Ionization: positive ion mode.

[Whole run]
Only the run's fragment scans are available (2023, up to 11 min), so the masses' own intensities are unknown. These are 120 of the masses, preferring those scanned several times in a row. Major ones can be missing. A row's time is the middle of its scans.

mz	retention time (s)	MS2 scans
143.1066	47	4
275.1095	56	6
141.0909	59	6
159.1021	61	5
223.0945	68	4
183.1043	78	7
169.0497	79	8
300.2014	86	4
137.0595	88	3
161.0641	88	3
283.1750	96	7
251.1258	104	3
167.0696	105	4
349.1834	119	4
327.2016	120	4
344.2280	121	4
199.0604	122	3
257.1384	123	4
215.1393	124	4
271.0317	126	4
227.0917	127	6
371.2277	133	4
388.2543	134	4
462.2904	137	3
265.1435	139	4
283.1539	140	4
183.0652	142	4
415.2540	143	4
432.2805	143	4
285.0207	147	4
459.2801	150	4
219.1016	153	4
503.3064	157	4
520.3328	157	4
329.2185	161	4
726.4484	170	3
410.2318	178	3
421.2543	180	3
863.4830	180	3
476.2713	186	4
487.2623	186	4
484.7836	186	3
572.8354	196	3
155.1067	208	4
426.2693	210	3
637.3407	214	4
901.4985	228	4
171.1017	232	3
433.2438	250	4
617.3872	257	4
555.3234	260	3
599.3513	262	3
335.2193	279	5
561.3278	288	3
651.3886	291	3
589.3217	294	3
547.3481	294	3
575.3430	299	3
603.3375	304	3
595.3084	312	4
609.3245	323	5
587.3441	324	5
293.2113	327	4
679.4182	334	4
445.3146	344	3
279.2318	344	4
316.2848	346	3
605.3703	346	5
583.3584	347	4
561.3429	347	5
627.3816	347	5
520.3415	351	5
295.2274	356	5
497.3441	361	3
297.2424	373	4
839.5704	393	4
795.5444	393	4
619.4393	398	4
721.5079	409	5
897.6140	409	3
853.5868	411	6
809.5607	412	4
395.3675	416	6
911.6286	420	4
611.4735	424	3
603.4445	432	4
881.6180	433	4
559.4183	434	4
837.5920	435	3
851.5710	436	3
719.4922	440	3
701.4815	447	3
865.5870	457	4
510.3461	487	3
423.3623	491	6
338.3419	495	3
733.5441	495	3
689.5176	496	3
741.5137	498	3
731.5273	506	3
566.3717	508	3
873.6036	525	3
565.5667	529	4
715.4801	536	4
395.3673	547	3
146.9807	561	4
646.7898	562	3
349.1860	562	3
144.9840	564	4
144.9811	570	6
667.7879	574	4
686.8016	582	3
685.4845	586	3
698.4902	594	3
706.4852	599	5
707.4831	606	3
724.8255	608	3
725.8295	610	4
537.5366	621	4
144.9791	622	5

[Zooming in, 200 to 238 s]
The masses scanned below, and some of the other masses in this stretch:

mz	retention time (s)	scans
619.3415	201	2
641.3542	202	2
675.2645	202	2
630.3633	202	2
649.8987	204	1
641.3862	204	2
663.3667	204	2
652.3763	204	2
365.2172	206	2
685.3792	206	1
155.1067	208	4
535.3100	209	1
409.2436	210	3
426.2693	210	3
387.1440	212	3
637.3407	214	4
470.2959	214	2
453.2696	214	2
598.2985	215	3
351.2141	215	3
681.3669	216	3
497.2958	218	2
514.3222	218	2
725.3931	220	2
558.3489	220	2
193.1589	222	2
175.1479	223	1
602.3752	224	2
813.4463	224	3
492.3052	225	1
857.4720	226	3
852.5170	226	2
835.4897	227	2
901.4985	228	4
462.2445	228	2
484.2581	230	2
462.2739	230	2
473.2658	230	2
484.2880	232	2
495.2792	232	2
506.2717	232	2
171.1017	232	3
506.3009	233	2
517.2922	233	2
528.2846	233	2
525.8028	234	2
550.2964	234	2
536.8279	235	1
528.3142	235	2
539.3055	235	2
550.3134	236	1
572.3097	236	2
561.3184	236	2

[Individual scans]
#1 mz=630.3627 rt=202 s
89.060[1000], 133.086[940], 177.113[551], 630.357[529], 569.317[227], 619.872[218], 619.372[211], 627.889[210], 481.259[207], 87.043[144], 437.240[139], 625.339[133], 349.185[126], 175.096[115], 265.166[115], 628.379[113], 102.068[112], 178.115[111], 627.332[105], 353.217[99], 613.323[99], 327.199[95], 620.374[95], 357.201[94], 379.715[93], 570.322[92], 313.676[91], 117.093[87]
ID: Small ions: 133.086 C6H13O3+, 89.060 C4H9O2+.

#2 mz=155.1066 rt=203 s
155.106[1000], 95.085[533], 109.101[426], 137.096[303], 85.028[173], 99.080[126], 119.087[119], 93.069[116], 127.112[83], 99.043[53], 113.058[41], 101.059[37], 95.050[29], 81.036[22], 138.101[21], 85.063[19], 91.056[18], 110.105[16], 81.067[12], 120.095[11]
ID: The ion is C9H15O2+.
Peak formulas, by exact mass:
  m/z 85.028 C4H5O2+
  m/z 93.069 C7H9+
  m/z 95.050 C6H7O+
  m/z 95.085 C7H11+
  m/z 99.043 C5H7O2+
  m/z 99.080 C6H11O+
  m/z 109.101 C8H13+
  m/z 127.112 C8H15O+
  m/z 137.096 C9H13O+
  m/z 155.106 C9H15O2+ (precursor)

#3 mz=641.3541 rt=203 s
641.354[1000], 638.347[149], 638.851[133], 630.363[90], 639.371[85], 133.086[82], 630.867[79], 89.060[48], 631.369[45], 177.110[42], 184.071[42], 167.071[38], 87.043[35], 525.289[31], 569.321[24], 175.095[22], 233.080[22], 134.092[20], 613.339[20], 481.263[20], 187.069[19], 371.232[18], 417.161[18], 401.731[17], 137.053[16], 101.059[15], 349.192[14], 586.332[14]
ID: Small ions: 133.086 C6H13O3+, 89.060 C4H9O2+, 87.043 C4H7O2+.

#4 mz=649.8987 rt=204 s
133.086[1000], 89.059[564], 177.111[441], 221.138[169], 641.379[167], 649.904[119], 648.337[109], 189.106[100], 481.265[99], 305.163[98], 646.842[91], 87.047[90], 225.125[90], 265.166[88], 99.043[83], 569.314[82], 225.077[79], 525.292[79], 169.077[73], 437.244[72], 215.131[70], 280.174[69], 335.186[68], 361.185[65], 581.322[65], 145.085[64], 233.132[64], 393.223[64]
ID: Small ions: 133.086 C6H13O3+, 89.059 C4H9O2+.

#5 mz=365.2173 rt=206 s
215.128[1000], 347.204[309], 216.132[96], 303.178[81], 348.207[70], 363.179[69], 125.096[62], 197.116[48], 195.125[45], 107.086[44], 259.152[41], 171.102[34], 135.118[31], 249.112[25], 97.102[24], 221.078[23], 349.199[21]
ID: Likely formula C17H32O8 ([M+H]+, ion C17H33O8+).
Ranked candidates for C17H32O8 [M+H]+:
  0.20 O=C(O)CCCCCCCC(=O)OCCOCCOCCOCCO (in silico)
  0.03 bis[2-(2-hydroxyethoxy)ethyl] nonanedioate, O=C(CCCCCCCC(=O)OCCOCCO)OCCOCCO
  0.77 other
Peak formulas, by exact mass:
  m/z 107.086 C8H11+
  m/z 125.096 C8H13O+
  m/z 215.128 C11H19O4+

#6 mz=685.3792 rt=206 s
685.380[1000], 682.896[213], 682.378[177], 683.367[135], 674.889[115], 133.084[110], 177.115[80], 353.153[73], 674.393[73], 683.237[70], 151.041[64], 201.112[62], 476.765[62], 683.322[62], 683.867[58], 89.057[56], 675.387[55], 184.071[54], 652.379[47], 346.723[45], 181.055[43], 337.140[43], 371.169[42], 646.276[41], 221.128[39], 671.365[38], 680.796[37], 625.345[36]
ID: Tentative composition C30H62NaO13S+. This ion alone may not settle the call.

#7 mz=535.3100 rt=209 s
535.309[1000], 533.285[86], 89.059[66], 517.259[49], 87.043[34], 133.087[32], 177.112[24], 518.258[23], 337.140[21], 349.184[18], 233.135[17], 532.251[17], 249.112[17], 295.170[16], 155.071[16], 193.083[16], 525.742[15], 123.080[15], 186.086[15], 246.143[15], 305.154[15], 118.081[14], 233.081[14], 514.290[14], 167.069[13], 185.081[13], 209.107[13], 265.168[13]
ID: Small ions: 155.071 C8H11O3+, 133.087 C6H13O3+, 123.080 C8H11O+, 89.059 C4H9O2+, 87.043 C4H7O2+.

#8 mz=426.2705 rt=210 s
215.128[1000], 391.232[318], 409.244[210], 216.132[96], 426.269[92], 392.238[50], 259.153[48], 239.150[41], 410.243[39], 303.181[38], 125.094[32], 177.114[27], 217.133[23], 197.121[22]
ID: Likely formula C19H36O9 ([M+NH4]+, ion C19H40NO9+).
Ranked candidates for C19H36O9 [M+NH4]+:
  0.19 O=C(O)CCCCCCCC(=O)OCCOCCOCCOCCOCCO (in silico)
  0.81 other
Peak formulas, by exact mass:
  m/z 215.128 C11H19O4+
  m/z 391.232 C19H35O8+
  m/z 409.244 C19H37O9+
  m/z 426.269 C19H40NO9+ (precursor)

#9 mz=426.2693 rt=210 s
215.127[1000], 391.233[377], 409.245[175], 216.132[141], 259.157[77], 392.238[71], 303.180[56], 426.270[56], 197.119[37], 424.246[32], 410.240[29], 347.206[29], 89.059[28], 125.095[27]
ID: Likely formula C19H36O9 ([M+NH4]+, ion C19H40NO9+).
Ranked candidates for C19H36O9 [M+NH4]+:
  0.19 O=C(O)CCCCCCCC(=O)OCCOCCOCCOCCOCCO (in silico)
  0.81 other
Peak formulas, by exact mass:
  m/z 215.127 C11H19O4+
  m/z 391.233 C19H35O8+
  m/z 426.270 C19H40NO9+ (precursor)

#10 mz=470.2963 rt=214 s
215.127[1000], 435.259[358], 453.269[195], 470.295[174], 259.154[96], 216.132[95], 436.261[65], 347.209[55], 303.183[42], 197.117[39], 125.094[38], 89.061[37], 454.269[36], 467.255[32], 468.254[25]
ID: Likely formula C21H40O10 ([M+NH4]+, ion C21H44NO10+).
Ranked candidates for C21H40O10 [M+NH4]+:
  0.17 O=C(O)CCCCCCCC(=O)OCCOCCOCCOCCOCCOCCO (in silico)
  0.83 other
Peak formulas, by exact mass:
  m/z 215.127 C11H19O4+
  m/z 435.259 C21H39O9+
  m/z 453.269 C21H41O10+
  m/z 470.295 C21H44NO10+ (precursor)

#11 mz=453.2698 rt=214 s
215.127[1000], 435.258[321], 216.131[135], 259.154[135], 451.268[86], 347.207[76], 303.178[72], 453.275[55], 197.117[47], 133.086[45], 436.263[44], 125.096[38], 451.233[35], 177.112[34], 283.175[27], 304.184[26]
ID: Comes out with scan 10, and together they fit one molecule, C21H40O10, as [M+NH4]+ there and [M+H]+ here. The ion is then C21H41O10+.
Ranked candidates for C21H40O10 [M+H]+:
  0.20 O=C(O)CCCCCCCC(=O)OCCOCCOCCOCCOCCOCCO (in silico)
  0.80 other
Peak formulas, by exact mass:
  m/z 133.086 C6H13O3+
  m/z 197.117 C11H17O3+
  m/z 215.127 C11H19O4+
  m/z 259.154 C13H23O5+
  m/z 347.207 C17H31O7+
  m/z 435.258 C21H39O9+
  m/z 453.275 C21H41O10+ (precursor)

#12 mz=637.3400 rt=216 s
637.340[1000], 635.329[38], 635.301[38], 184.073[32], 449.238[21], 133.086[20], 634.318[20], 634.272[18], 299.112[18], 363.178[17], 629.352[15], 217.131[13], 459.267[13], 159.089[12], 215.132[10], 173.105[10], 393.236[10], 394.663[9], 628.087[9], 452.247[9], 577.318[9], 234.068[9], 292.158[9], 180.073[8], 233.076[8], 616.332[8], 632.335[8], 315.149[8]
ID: Losses from the precursor: C2H4O2 to 577.318. Small ions: 133.086 C6H13O3+.

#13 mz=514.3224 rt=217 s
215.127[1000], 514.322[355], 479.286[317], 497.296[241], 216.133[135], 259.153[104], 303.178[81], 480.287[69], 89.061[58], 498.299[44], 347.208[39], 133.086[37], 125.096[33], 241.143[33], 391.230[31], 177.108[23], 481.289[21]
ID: Likely formula C23H44O11 ([M+NH4]+, ion C23H48NO11+).
Ranked candidates for C23H44O11 [M+NH4]+:
  0.20 O=C(O)CCCCCCCC(=O)OCCOCCOCCOCCOCCOCCOCCO (in silico)
  0.80 other
Peak formulas, by exact mass:
  m/z 215.127 C11H19O4+
  m/z 259.153 C13H23O5+
  m/z 479.286 C23H43O10+
  m/z 497.296 C23H45O11+
  m/z 514.322 C23H48NO11+ (precursor)

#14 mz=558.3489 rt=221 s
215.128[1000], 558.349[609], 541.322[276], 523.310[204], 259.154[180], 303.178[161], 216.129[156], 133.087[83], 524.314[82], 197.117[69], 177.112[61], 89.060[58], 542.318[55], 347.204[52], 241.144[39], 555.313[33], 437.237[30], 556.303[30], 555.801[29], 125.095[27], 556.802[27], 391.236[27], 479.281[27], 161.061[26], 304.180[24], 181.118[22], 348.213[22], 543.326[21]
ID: Likely formula C25H48O12 ([M+NH4]+, ion C25H52NO12+).
Ranked candidates for C25H48O12 [M+NH4]+:
  0.15 O=C(O)CCCCCCCC(=O)OCCOCCOCCOCCOCCOCCOCCOCCO (in silico)
  0.06 O=C(CCCCCCCC(=O)OCCOCCOCCOCCO)OCCOCCOCCOCCO (in silico)
  0.79 other
Peak formulas, by exact mass:
  m/z 89.060 C4H9O2+
  m/z 177.112 C8H17O4+
  m/z 197.117 C11H17O3+
  m/z 215.128 C11H19O4+
  m/z 259.154 C13H23O5+
  m/z 523.310 C25H47O11+
  m/z 541.322 C25H49O12+
  m/z 542.318 C24H48NO12+
  m/z 558.349 C25H52NO12+ (precursor)

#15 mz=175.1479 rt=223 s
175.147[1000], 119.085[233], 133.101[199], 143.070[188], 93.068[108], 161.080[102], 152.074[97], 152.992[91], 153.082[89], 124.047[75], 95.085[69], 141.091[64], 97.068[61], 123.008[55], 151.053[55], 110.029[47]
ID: The ion is C13H19+.

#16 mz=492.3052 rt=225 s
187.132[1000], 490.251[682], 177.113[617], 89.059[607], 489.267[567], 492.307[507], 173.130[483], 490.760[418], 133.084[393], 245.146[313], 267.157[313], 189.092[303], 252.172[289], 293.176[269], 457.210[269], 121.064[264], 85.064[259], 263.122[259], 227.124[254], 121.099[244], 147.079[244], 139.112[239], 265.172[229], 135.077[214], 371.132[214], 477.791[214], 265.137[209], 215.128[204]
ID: Small ions: 139.112 C9H15O+, 89.059 C4H9O2+.

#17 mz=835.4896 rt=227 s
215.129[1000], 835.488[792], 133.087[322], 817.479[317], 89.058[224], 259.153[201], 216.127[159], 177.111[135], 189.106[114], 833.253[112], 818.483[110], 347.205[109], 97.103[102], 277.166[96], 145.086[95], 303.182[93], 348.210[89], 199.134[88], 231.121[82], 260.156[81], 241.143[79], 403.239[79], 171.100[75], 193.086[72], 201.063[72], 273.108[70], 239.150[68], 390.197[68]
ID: Losses from the precursor: H2O to 817.479. Small ions: 145.086 C7H13O3+.

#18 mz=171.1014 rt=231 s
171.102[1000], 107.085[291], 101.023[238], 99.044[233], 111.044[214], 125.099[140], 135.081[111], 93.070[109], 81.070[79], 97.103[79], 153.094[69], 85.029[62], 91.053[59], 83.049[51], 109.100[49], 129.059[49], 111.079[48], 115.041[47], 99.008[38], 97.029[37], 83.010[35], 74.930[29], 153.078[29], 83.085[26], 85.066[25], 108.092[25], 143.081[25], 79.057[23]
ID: Likely formula C9H14O3 ([M+H]+, ion C9H15O3+).
Peak formulas, by exact mass:
  m/z 81.070 C6H9+
  m/z 83.049 C5H7O+
  m/z 83.085 C6H11+
  m/z 85.029 C4H5O2+
  m/z 85.066 C5H9O+
  m/z 91.053 C7H7+
  m/z 93.070 C7H9+
  m/z 97.029 C5H5O2+
  m/z 99.008 C4H3O3+
  m/z 99.044 C5H7O2+
  m/z 101.023 C4H5O3+
  m/z 107.085 C8H11+
  m/z 109.100 C8H13+
  m/z 111.044 C6H7O2+
  m/z 135.081 C9H11O+
  m/z 171.102 C9H15O3+ (precursor)

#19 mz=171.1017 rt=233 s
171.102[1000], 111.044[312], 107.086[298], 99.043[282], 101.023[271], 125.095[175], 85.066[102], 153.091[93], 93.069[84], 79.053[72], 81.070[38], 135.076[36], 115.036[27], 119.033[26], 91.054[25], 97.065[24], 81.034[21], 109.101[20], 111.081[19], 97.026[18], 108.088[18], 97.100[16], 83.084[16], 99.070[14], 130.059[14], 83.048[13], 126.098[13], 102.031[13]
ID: The ion is C9H15O3+.
Peak formulas, by exact mass:
  m/z 79.053 C6H7+
  m/z 81.034 C5H5O+
  m/z 81.070 C6H9+
  m/z 83.084 C6H11+
  m/z 85.066 C5H9O+
  m/z 91.054 C7H7+
  m/z 93.069 C7H9+
  m/z 97.065 C6H9O+
  m/z 99.043 C5H7O2+
  m/z 101.023 C4H5O3+
  m/z 107.086 C8H11+
  m/z 109.101 C8H13+
  m/z 111.044 C6H7O2+
  m/z 111.081 C7H11O+
  m/z 125.095 C8H13O+
  m/z 153.091 C9H13O2+
  m/z 171.102 C9H15O3+ (precursor)

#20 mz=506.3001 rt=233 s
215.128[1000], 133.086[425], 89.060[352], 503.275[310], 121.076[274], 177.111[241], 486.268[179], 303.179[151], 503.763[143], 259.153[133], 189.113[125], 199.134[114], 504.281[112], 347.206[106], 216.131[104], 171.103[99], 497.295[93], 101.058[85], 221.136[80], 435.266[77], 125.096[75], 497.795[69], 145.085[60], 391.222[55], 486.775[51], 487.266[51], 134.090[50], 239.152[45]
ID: Small ions: 133.086 C6H13O3+, 121.076 C7H9N2+, 89.060 C4H9O2+.

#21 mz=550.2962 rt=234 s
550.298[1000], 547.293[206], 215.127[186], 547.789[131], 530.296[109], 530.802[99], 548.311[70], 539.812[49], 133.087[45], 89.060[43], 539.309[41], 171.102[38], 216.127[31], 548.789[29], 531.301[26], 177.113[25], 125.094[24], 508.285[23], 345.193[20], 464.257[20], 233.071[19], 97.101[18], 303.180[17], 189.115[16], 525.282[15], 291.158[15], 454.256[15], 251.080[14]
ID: Losses from the precursor: C2H2O to 508.285. Small ions: 97.101 C7H13+, 89.060 C4H9O2+.

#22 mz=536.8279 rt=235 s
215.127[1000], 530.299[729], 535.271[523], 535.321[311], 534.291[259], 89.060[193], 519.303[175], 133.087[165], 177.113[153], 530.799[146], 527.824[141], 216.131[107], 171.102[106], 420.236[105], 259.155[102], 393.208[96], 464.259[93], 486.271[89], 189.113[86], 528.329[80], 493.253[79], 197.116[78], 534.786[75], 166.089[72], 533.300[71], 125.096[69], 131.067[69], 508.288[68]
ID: Small ions: 171.102 C9H15O3+, 89.060 C4H9O2+.

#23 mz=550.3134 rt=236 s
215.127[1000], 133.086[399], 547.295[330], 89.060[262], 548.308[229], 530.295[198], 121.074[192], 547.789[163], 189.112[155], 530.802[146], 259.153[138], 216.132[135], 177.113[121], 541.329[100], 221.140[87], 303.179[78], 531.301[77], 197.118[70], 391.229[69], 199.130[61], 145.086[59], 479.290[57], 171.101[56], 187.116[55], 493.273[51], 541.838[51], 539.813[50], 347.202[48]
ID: Small ions: 145.086 C7H13O3+, 133.086 C6H13O3+.

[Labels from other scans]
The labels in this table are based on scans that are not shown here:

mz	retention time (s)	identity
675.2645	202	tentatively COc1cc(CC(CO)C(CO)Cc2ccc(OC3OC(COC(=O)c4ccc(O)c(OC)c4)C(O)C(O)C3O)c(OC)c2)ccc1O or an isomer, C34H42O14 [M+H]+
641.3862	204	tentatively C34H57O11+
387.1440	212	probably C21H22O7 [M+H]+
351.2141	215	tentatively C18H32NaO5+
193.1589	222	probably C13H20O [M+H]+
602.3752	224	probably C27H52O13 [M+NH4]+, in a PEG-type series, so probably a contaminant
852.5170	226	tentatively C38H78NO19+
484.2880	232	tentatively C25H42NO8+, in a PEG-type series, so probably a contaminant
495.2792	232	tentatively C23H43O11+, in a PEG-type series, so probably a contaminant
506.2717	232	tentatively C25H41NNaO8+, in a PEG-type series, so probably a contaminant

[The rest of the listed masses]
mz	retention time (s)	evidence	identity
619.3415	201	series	probably a PEG-type polymer or detergent, in a series 44.026 Da apart in neutral mass
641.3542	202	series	probably a PEG-type polymer or detergent, in a series 44.026 Da apart in neutral mass
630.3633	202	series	probably a PEG-type polymer or detergent, in a series 44.026 Da apart in neutral mass
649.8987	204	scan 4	not assigned
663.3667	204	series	probably a PEG-type polymer or detergent, in a series 44.026 Da apart in neutral mass
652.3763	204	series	probably a PEG-type polymer or detergent, in a series 44.026 Da apart in neutral mass
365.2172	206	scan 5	probably C17H32O8 [M+H]+, in a PEG-type series, so probably a contaminant
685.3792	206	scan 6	tentatively C30H62NaO13S+, in a PEG-type series, so probably a contaminant
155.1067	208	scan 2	C9H15O2+
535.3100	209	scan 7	not assigned
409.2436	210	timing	probably [M+H]+ of the molecule that gives 426.2693 (C19H36O9), in a PEG-type series, so probably a contaminant
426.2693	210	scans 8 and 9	probably C19H36O9 [M+NH4]+, in a PEG-type series, so probably a contaminant
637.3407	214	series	probably a PEG-type polymer or detergent, in a series 44.026 Da apart in neutral mass
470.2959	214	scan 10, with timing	probably [M+NH4]+ of the molecule that gives 453.2696 (C21H40O10), in a PEG-type series, so probably a contaminant
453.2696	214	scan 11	probably C21H40O10 [M+H]+, in a PEG-type series, so probably a contaminant
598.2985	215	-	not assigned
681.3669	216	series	probably a PEG-type polymer or detergent, in a series 44.026 Da apart in neutral mass
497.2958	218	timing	probably [M+H]+ of the molecule that gives 514.3222 (C23H44O11), in a PEG-type series, so probably a contaminant
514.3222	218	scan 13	probably C23H44O11 [M+NH4]+, in a PEG-type series, so probably a contaminant
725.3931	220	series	probably a PEG-type polymer or detergent, in a series 44.026 Da apart in neutral mass
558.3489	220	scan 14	probably C25H48O12 [M+NH4]+, in a PEG-type series, so probably a contaminant
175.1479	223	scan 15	probably C13H19+
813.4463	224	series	probably a PEG-type polymer or detergent, in a series 44.026 Da apart in neutral mass
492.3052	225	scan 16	not assigned
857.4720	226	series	probably a PEG-type polymer or detergent, in a series 44.026 Da apart in neutral mass
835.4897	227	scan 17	not assigned
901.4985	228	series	probably a PEG-type polymer or detergent, in a series 44.026 Da apart in neutral mass
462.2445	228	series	probably a PEG-type polymer or detergent, in a series 44.026 Da apart in neutral mass
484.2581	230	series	probably a PEG-type polymer or detergent, in a series 44.026 Da apart in neutral mass
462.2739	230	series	probably a PEG-type polymer or detergent, in a series 44.026 Da apart in neutral mass
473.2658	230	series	probably a PEG-type polymer or detergent, in a series 44.026 Da apart in neutral mass
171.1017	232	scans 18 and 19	probably C9H14O3 [M+H]+
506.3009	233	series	probably a PEG-type polymer or detergent, in a series 44.026 Da apart in neutral mass
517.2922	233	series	probably a PEG-type polymer or detergent, in a series 44.026 Da apart in neutral mass
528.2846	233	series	probably a PEG-type polymer or detergent, in a series 44.026 Da apart in neutral mass
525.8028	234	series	probably a PEG-type polymer or detergent, in a series 44.026 Da apart in neutral mass
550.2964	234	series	probably a PEG-type polymer or detergent, in a series 44.026 Da apart in neutral mass
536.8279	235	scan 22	not assigned
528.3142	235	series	probably a PEG-type polymer or detergent, in a series 44.026 Da apart in neutral mass
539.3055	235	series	probably a PEG-type polymer or detergent, in a series 44.026 Da apart in neutral mass
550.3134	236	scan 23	not assigned
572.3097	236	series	probably a PEG-type polymer or detergent, in a series 44.026 Da apart in neutral mass
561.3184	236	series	probably a PEG-type polymer or detergent, in a series 44.026 Da apart in neutral mass

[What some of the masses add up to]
- At 210 s, 2 masses probably come from one molecule, C19H36O9, in a PEG-type series, so probably a contaminant: 426.2693 [M+NH4]+ and 409.2436 [M+H]+.
- At 214 s, 2 masses probably come from one molecule, C21H40O10, in a PEG-type series, so probably a contaminant: 453.2696 [M+H]+ and 470.2959 [M+NH4]+.
- At 218 s, 2 masses probably come from one molecule, C23H44O11, in a PEG-type series, so probably a contaminant: 514.3222 [M+NH4]+ and 497.2958 [M+H]+.